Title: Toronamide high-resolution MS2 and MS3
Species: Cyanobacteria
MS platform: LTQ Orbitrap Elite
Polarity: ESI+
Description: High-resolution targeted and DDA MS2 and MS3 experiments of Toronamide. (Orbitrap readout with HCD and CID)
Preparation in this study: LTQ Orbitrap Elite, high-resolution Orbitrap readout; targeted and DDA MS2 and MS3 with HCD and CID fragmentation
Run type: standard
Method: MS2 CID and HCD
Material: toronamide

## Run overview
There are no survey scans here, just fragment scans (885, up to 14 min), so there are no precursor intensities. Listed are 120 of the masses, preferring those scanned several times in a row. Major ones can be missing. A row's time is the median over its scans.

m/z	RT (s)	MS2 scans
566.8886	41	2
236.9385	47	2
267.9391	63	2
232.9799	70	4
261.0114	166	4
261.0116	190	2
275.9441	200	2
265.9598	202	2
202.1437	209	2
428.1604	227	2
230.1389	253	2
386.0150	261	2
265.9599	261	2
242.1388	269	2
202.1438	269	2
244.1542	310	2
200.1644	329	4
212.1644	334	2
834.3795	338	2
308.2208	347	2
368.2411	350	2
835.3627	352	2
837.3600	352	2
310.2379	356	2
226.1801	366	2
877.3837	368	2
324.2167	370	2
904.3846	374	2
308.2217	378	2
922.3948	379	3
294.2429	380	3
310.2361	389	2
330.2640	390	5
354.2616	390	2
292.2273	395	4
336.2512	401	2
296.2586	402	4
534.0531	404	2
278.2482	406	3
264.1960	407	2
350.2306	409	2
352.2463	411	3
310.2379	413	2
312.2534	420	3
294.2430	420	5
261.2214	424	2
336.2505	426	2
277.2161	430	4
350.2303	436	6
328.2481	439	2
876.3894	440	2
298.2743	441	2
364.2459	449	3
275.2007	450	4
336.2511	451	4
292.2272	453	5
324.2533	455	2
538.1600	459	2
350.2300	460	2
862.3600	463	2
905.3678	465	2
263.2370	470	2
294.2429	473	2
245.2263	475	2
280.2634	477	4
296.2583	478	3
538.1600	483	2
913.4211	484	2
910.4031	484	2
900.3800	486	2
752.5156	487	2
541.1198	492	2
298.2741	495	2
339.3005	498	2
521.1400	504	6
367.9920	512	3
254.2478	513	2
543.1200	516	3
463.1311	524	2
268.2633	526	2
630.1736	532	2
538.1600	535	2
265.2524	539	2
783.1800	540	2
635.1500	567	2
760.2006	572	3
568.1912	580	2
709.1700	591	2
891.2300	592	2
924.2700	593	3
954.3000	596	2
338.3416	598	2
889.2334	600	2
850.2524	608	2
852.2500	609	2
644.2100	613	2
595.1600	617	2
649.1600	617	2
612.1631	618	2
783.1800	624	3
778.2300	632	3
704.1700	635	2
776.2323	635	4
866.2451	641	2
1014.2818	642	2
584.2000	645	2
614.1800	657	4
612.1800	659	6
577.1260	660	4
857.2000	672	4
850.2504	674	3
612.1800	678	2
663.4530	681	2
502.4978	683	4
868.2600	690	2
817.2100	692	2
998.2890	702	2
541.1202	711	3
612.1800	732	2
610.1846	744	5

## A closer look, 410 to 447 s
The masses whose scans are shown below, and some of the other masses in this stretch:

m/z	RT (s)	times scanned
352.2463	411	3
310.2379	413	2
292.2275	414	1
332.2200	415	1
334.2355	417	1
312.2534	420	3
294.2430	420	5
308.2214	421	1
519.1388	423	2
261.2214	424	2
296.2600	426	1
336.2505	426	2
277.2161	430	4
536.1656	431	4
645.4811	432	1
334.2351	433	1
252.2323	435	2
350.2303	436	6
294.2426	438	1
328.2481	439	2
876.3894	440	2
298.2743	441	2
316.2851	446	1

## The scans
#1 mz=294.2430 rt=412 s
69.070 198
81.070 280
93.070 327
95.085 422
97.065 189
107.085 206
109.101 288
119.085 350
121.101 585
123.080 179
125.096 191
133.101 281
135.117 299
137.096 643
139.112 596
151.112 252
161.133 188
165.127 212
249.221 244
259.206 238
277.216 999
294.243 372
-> The ion is C18H32NO2+.
Peak assignments: 294.243: C18H32NO2+ (precursor); 277.216: C18H29O2+ loss of NH3; 259.206: C18H27O+ loss of H2O + NH3; 249.221: C17H29O+ loss of CH3NO; 165.127: C11H17O+ loss of C7H15NO; 161.133: C12H17+ loss of C6H15NO2; 151.112: C10H15O+ loss of C8H17NO; 139.112: C9H15O+ loss of C9H17NO; 137.096: C9H13O+ loss of C9H19NO; 135.117: C10H15+ loss of C8H17NO2; 133.101: C10H13+ loss of C8H19NO2; 125.096: C8H13O+ loss of C10H19NO; 123.080: C8H11O+ loss of C10H21NO; 121.101: C9H13+ loss of C9H19NO2; 119.085: C9H11+ loss of C9H21NO2; 109.101: C8H13+ loss of C10H19NO2; 107.085: C8H11+ loss of C10H21NO2; 97.065: C6H9O+ loss of C12H23NO; 95.085: C7H11+ loss of C11H21NO2; 93.070: C7H9+; 81.070: C6H9+; 69.070: C5H9+

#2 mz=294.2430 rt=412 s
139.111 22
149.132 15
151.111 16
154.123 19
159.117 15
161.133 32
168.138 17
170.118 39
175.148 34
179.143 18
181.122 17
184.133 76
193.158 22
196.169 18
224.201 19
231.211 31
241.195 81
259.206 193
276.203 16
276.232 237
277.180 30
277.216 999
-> The ion is C18H32NO2+.
Peak assignments: 277.216: C18H29O2+ loss of NH3; 276.232: C18H30NO+ loss of H2O; 259.206: C18H27O+ loss of H2O + NH3; 241.195: C18H25+ loss of 2 H2O + NH3; 184.133: C10H18NO2+ loss of C8H14

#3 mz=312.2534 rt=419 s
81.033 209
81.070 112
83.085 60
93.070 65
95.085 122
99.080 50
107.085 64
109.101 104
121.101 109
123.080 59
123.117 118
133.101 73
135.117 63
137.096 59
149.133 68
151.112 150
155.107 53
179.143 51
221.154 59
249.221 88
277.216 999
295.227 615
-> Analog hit: 5-(1,2,4a,5-tetramethyl-7-oxo-3,4,8,8a-tetrahydro-2H-naphthalen-1-yl)-3-methylpentanoic acid | CC1=CC(=O)CC2C1(C)CCC(C)C2(C)CCC(C)CC(=O)O | [M+NH4]+ | delta -26.0157 | -C2H2. Likely C18H30O3, observed as [M+NH4]+. The link is tentative.
Peak assignments: 295.227: C18H31O3+ loss of NH3; 277.216: C18H29O2+ loss of H2O + NH3; 249.221: C17H29O+ loss of CH5NO2; 179.143: C12H19O+ loss of C6H15NO2; 151.112: C10H15O+ loss of C8H19NO2; 149.133: C11H17+ loss of C7H17NO3; 137.096: C9H13O+ loss of C9H21NO2; 135.117: C10H15+ loss of C8H19NO3; 133.101: C10H13+; 123.117: C9H15+ loss of C9H19NO3; 123.080: C8H11O+ loss of C10H23NO2; 121.101: C9H13+ loss of C9H21NO3; 109.101: C8H13+; 107.085: C8H11+; 95.085: C7H11+; 93.070: C7H9+; 83.085: C6H11+; 81.070: C6H9+

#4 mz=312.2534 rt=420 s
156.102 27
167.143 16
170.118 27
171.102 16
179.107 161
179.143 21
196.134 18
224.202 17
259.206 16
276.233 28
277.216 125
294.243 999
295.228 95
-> The ion is C18H34NO3+.
Peak assignments: 294.243: C18H32NO2+ loss of H2O; 277.216: C18H29O2+ loss of H2O + NH3

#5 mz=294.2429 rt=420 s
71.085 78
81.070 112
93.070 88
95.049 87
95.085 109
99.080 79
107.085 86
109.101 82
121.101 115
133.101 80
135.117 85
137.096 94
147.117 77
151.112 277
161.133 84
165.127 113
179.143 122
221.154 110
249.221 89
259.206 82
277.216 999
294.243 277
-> The ion is C18H32NO2+.
Peak assignments: 294.243: C18H32NO2+ (precursor); 277.216: C18H29O2+ loss of NH3; 259.206: C18H27O+ loss of H2O + NH3; 249.221: C17H29O+ loss of CH3NO; 221.154: C14H21O2+ loss of C4H11N; 179.143: C12H19O+ loss of C6H13NO; 165.127: C11H17O+ loss of C7H15NO; 161.133: C12H17+ loss of C6H15NO2; 151.112: C10H15O+ loss of C8H17NO; 147.117: C11H15+ loss of C7H17NO2; 137.096: C9H13O+ loss of C9H19NO; 135.117: C10H15+ loss of C8H17NO2; 133.101: C10H13+ loss of C8H19NO2; 121.101: C9H13+ loss of C9H19NO2; 109.101: C8H13+ loss of C10H19NO2; 107.085: C8H11+ loss of C10H21NO2; 99.080: C6H11O+ loss of C12H21NO; 95.085: C7H11+ loss of C11H21NO2; 95.049: C6H7O+ loss of C12H25NO; 93.070: C7H9+; 81.070: C6H9+; 71.085: C5H11+

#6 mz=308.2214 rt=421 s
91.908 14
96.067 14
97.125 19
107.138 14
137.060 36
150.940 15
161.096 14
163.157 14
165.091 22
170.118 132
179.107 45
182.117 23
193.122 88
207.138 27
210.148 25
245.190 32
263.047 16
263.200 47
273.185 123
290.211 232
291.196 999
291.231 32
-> The ion is C18H30NO3+.
Peak assignments: 291.196: C18H27O3+ loss of NH3; 290.211: C18H28NO2+ loss of H2O; 273.185: C18H25O2+ loss of H2O + NH3; 263.200: C17H27O2+ loss of CH3NO; 193.122: C12H17O2+ loss of C6H13NO; 179.107: C11H15O2+ loss of C7H15NO; 170.118: C9H16NO2+ loss of C9H14O

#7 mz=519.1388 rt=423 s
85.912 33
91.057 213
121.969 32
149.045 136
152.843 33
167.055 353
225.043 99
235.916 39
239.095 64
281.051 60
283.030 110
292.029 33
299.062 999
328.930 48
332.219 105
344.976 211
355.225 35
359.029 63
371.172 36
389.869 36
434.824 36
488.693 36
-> Reads as siloxane background ion.

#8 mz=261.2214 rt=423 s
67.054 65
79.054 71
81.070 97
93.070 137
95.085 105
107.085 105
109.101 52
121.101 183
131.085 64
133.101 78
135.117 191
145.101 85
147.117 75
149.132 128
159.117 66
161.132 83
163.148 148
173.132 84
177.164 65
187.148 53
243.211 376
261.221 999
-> The ion is C18H29O+.
Peak assignments: 261.221: C18H29O+ (precursor); 243.211: C18H27+ loss of H2O; 187.148: C14H19+ loss of C4H10O; 177.164: C13H21+ loss of C5H8O; 173.132: C13H17+ loss of C5H12O; 163.148: C12H19+ loss of C6H10O; 161.132: C12H17+ loss of C6H12O; 159.117: C12H15+ loss of C6H14O; 149.132: C11H17+ loss of C7H12O; 147.117: C11H15+ loss of C7H14O; 145.101: C11H13+ loss of C7H16O; 135.117: C10H15+ loss of C8H14O; 133.101: C10H13+ loss of C8H16O; 131.085: C10H11+ loss of C8H18O; 121.101: C9H13+ loss of C9H16O; 109.101: C8H13+ loss of C10H16O; 107.085: C8H11+ loss of C10H18O; 95.085: C7H11+ loss of C11H18O; 93.070: C7H9+ loss of C11H20O; 81.070: C6H9+ loss of C12H20O; 79.054: C6H7+ loss of C12H22O; 67.054: C5H7+ loss of C13H22O

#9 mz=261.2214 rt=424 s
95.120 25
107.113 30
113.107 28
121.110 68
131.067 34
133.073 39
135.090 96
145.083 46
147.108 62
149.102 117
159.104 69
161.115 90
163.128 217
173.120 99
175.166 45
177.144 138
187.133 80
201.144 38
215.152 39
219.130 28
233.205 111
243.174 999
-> The ion is C18H29O+. A better scan would help confirm this. Much of the strong signal is not assigned to this ion.

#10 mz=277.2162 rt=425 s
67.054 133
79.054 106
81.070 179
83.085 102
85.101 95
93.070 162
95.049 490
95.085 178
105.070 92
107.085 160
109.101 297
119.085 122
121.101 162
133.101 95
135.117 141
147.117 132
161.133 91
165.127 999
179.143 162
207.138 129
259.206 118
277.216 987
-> The ion is C18H29O2+.
Peak assignments: 277.216: C18H29O2+ (precursor); 259.206: C18H27O+ loss of H2O; 207.138: C13H19O2+ loss of C5H10; 179.143: C12H19O+ loss of C6H10O; 165.127: C11H17O+ loss of C7H12O; 161.133: C12H17+ loss of C6H12O2; 147.117: C11H15+ loss of C7H14O2; 135.117: C10H15+ loss of C8H14O2; 133.101: C10H13+ loss of C8H16O2; 121.101: C9H13+ loss of C9H16O2; 119.085: C9H11+ loss of C9H18O2; 109.101: C8H13+ loss of C10H16O2; 107.085: C8H11+ loss of C10H18O2; 105.070: C8H9+ loss of C10H20O2; 95.085: C7H11+ loss of C11H18O2; 95.049: C6H7O+ loss of C12H22O; 93.070: C7H9+ loss of C11H20O2; 85.101: C6H13+ loss of C12H16O2; 83.085: C6H11+ loss of C12H18O2; 81.070: C6H9+ loss of C12H20O2; 79.054: C6H7+ loss of C12H22O2; 67.054: C5H7+

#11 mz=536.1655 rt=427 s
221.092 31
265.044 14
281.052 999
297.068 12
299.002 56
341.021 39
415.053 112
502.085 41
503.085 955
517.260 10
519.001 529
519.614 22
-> Reads as siloxane background ion. A better scan would help confirm this.

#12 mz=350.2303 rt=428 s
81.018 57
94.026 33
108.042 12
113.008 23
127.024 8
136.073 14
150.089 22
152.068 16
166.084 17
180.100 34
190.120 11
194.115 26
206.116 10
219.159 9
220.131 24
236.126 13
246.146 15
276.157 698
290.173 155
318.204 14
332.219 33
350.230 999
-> C18H33NNaO4+; most likely C18H33NO4 as [M+Na]+. No structure assigned.
Peak assignments: 350.230: C18H33NNaO4+ (precursor); 332.219: C18H31NNaO3+ loss of H2O; 290.173: C15H25NNaO3+ loss of C3H8O; 276.157: C14H23NNaO3+ loss of C4H10O; 180.100: C8H15NNaO2+ loss of C10H18O2; 94.026: C3H5NNaO+

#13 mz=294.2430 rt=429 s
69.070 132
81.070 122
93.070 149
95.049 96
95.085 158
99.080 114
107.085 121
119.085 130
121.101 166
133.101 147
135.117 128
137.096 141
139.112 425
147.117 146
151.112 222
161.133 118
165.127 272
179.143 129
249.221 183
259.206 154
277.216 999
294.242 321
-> Tentative composition C18H32NO2+.
Peak assignments: 294.242: C18H32NO2+ (precursor); 277.216: C18H29O2+ loss of NH3; 259.206: C18H27O+ loss of H2O + NH3; 249.221: C17H29O+ loss of CH3NO; 179.143: C12H19O+ loss of C6H13NO; 165.127: C11H17O+ loss of C7H15NO; 161.133: C12H17+ loss of C6H15NO2; 151.112: C10H15O+ loss of C8H17NO; 147.117: C11H15+ loss of C7H17NO2; 139.112: C9H15O+ loss of C9H17NO; 137.096: C9H13O+ loss of C9H19NO; 135.117: C10H15+ loss of C8H17NO2; 133.101: C10H13+ loss of C8H19NO2; 121.101: C9H13+ loss of C9H19NO2; 119.085: C9H11+ loss of C9H21NO2; 107.085: C8H11+ loss of C10H21NO2; 99.080: C6H11O+ loss of C12H21NO; 95.085: C7H11+ loss of C11H21NO2; 95.049: C6H7O+ loss of C12H25NO; 93.070: C7H9+; 81.070: C6H9+; 69.070: C5H9+

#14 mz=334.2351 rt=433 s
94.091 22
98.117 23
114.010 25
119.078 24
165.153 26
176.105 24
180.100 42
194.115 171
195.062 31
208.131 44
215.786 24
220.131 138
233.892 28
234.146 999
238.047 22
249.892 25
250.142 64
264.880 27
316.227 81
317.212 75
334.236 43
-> The ion is C18H33NNaO3+. This ion alone may not settle the call.
Peak assignments: 334.236: C18H33NNaO3+ (precursor); 234.146: C12H21NNaO2+ loss of C6H12O; 220.131: C11H19NNaO2+ loss of C7H14O; 208.131: C10H19NNaO2+ loss of C8H14O; 194.115: C9H17NNaO2+ loss of C9H16O; 180.100: C8H15NNaO2+ loss of C10H18O

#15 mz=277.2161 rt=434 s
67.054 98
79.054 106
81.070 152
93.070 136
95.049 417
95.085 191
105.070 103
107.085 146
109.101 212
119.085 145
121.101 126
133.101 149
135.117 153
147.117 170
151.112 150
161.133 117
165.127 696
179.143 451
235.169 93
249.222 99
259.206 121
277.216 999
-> The ion is C18H29O2+.
Peak assignments: 277.216: C18H29O2+ (precursor); 259.206: C18H27O+ loss of H2O; 249.222: C17H29O+ loss of CO; 235.169: C15H23O2+ loss of C3H6; 179.143: C12H19O+ loss of C6H10O; 165.127: C11H17O+ loss of C7H12O; 161.133: C12H17+ loss of C6H12O2; 151.112: C10H15O+ loss of C8H14O; 147.117: C11H15+ loss of C7H14O2; 135.117: C10H15+ loss of C8H14O2; 133.101: C10H13+ loss of C8H16O2; 121.101: C9H13+ loss of C9H16O2; 119.085: C9H11+ loss of C9H18O2; 109.101: C8H13+ loss of C10H16O2; 107.085: C8H11+ loss of C10H18O2; 105.070: C8H9+ loss of C10H20O2; 95.085: C7H11+ loss of C11H18O2; 95.049: C6H7O+ loss of C12H22O; 93.070: C7H9+ loss of C11H20O2; 81.070: C6H9+ loss of C12H20O2; 79.054: C6H7+ loss of C12H22O2; 67.054: C5H7+

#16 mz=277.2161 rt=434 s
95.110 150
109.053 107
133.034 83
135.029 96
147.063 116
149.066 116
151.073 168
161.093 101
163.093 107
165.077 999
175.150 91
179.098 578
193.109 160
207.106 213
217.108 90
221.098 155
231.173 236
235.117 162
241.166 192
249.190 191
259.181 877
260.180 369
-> The ion is C18H29O2+. A better scan would help confirm this. Much of the strong signal is not assigned to this ion.

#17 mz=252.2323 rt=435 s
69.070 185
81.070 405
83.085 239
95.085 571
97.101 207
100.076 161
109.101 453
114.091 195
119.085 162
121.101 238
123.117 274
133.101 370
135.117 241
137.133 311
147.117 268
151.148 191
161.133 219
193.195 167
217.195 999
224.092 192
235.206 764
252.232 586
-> C16H30NO+; most likely C16H29NO as [M+H]+. No structure assigned. Likely class: Fatty Acyls.
Peak assignments: 252.232: C16H30NO+ (precursor); 235.206: C16H27O+ loss of NH3; 217.195: C16H25+ loss of H2O + NH3; 193.195: C14H25+ loss of C2H5NO; 151.148: C11H19+ loss of C5H11NO; 137.133: C10H17+ loss of C6H13NO; 135.117: C10H15+ loss of C6H15NO; 133.101: C10H13+; 123.117: C9H15+ loss of C7H15NO; 121.101: C9H13+ loss of C7H17NO; 119.085: C9H11+; 114.091: C6H12NO+ loss of C10H18; 109.101: C8H13+ loss of C8H17NO; 100.076: C5H10NO+ loss of C11H20; 97.101: C7H13+ loss of C9H17NO; 95.085: C7H11+ loss of C9H19NO; 83.085: C6H11+ loss of C10H19NO; 81.070: C6H9+ loss of C10H21NO; 69.070: C5H9+ loss of C11H21NO

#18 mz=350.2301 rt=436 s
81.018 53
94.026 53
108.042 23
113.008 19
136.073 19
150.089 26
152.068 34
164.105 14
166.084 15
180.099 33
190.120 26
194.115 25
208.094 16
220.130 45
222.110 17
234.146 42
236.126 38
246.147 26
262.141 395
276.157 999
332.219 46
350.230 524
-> C18H33NNaO4+; most likely C18H33NO4 as [M+Na]+. No structure assigned.
Peak assignments: 350.230: C18H33NNaO4+ (precursor); 332.219: C18H31NNaO3+ loss of H2O; 276.157: C14H23NNaO3+ loss of C4H10O; 262.141: C13H21NNaO3+ loss of C5H12O; 234.146: C12H21NNaO2+ loss of C6H12O2; 220.130: C11H19NNaO2+ loss of C7H14O2; 94.026: C3H5NNaO+

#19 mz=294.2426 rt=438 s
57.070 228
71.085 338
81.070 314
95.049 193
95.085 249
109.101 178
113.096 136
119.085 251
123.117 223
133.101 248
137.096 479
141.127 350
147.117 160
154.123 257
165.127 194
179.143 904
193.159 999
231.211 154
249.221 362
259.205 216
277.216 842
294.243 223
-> Tentative composition C18H32NO2+.
Peak assignments: 294.243: C18H32NO2+ (precursor); 277.216: C18H29O2+ loss of NH3; 259.205: C18H27O+ loss of H2O + NH3; 249.221: C17H29O+ loss of CH3NO; 231.211: C17H27+ loss of CH5NO2; 193.159: C13H21O+ loss of C5H11NO; 179.143: C12H19O+ loss of C6H13NO; 165.127: C11H17O+ loss of C7H15NO; 154.123: C9H16NO+ loss of C9H16O; 147.117: C11H15+ loss of C7H17NO2; 141.127: C9H17O+ loss of C9H15NO; 137.096: C9H13O+ loss of C9H19NO; 133.101: C10H13+ loss of C8H19NO2; 123.117: C9H15+ loss of C9H17NO2; 119.085: C9H11+ loss of C9H21NO2; 113.096: C7H13O+ loss of C11H19NO; 109.101: C8H13+ loss of C10H19NO2; 95.085: C7H11+ loss of C11H21NO2; 95.049: C6H7O+ loss of C12H25NO; 81.070: C6H9+; 71.085: C5H11+; 57.070: C4H9+

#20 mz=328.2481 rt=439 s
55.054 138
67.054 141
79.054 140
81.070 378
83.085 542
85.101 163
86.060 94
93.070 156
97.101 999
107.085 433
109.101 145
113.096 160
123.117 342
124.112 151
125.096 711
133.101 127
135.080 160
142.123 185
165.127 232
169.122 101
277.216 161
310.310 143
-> Appears at about the same time as scan 12, and together they fit one molecule, C18H33NO4, as [M+Na]+ there and [M+H]+ here. The ion is then C18H34NO4+.
Peak assignments: 169.122: C10H17O2+ loss of C8H17NO2; 165.127: C11H17O+ loss of C7H17NO3; 142.123: C8H16NO+ loss of C10H18O3; 135.080: C9H11O+; 133.101: C10H13+; 125.096: C8H13O+; 124.112: C8H14N+; 123.117: C9H15+; 113.096: C7H13O+; 109.101: C8H13+; 107.085: C8H11+; 97.101: C7H13+; 93.070: C7H9+; 86.060: C4H8NO+; 85.101: C6H13+; 83.085: C6H11+; 81.070: C6H9+; 79.054: C6H7+; 67.054: C5H7+; 55.054: C4H7+

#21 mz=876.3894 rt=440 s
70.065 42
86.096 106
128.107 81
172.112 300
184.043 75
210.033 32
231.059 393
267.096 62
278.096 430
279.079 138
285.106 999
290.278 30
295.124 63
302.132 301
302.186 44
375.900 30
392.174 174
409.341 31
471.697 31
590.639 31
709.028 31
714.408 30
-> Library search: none. No formula scored well. By mass alone: 172.112 C12H14N+, 128.107 C7H14NO+, 86.096 C5H12N+.

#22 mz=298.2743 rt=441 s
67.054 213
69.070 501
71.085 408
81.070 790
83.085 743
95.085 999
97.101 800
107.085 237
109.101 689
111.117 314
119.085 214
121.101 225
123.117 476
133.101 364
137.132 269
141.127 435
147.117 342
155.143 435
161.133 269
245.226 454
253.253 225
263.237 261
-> The ion is C18H36NO2+.
Peak assignments: 263.237: C18H31O+ loss of H2O + NH3; 253.253: C17H33O+ loss of CH3NO; 245.226: C18H29+ loss of 2 H2O + NH3; 161.133: C12H17+; 155.143: C10H19O+ loss of C8H17NO; 147.117: C11H15+; 141.127: C9H17O+ loss of C9H19NO; 137.132: C10H17+ loss of C8H19NO2; 133.101: C10H13+; 123.117: C9H15+ loss of C9H21NO2; 121.101: C9H13+; 119.085: C9H11+; 111.117: C8H15+ loss of C10H21NO2; 109.101: C8H13+ loss of C10H23NO2; 107.085: C8H11+; 97.101: C7H13+; 95.085: C7H11+; 83.085: C6H11+; 81.070: C6H9+; 71.085: C5H11+; 69.070: C5H9+; 67.054: C5H7+

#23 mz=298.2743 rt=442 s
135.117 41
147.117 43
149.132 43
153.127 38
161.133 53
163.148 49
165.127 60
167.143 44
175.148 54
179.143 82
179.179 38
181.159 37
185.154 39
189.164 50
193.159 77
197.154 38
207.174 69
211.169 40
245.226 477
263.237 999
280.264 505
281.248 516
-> The ion is C18H36NO2+. Likely class: Fatty Acyls.
Candidates for C18H35NO2 [M+H]+, with the chance of each: CCCCCCCCCC(=O)CCCCCCCC(N)=O (in silico), p=13%; 10-oxooctadecanamide, CCCCCCCCC(=O)CCCCCCCCC(N)=O, p=3%; none of these, p=84%
Peak assignments: 281.248: C18H33O2+ loss of NH3; 280.264: C18H34NO+ loss of H2O; 263.237: C18H31O+ loss of H2O + NH3; 245.226: C18H29+ loss of 2 H2O + NH3; 211.169: C13H23O2+ loss of C5H13N; 167.143: C11H19O+ loss of C7H17NO; 163.148: C12H19+; 161.133: C12H17+; 149.132: C11H17+; 147.117: C11H15+; 135.117: C10H15+

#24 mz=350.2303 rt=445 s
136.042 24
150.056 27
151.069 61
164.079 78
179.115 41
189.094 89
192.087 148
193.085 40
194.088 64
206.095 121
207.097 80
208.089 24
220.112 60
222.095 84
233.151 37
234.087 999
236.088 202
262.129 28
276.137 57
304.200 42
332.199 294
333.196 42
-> Tentative composition C18H33NNaO4+. A better scan would help confirm this.

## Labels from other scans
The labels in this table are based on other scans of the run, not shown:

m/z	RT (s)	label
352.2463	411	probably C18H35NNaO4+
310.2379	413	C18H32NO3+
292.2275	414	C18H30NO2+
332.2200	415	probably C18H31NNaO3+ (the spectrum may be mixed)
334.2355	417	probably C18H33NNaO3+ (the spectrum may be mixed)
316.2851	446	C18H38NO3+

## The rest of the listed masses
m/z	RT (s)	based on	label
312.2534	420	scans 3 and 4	probably C18H30O3 [M+NH4]+
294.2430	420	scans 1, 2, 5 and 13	C18H32NO2+
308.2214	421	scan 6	C18H30NO3+
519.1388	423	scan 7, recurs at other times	probably a siloxane background ion (perhaps background, or a peak's tail)
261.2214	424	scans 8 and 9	C18H29O+
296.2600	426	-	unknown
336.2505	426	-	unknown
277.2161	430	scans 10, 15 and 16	C18H29O2+
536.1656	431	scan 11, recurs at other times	probably a siloxane background ion (perhaps background, or a peak's tail)
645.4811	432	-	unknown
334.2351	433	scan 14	probably C18H33NNaO3+
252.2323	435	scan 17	probably C16H29NO [M+H]+
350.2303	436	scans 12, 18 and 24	probably C18H33NO4 [M+Na]+
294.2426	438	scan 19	tentatively C18H32NO2+
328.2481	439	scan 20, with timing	probably [M+H]+ of the molecule that gives 350.2303 (C18H33NO4)
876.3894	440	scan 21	unknown
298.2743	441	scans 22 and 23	C18H36NO2+

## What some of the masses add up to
- At 436 s, 2 masses probably come from one molecule, C18H33NO4: 350.2303 [M+Na]+ and 328.2481 [M+H]+.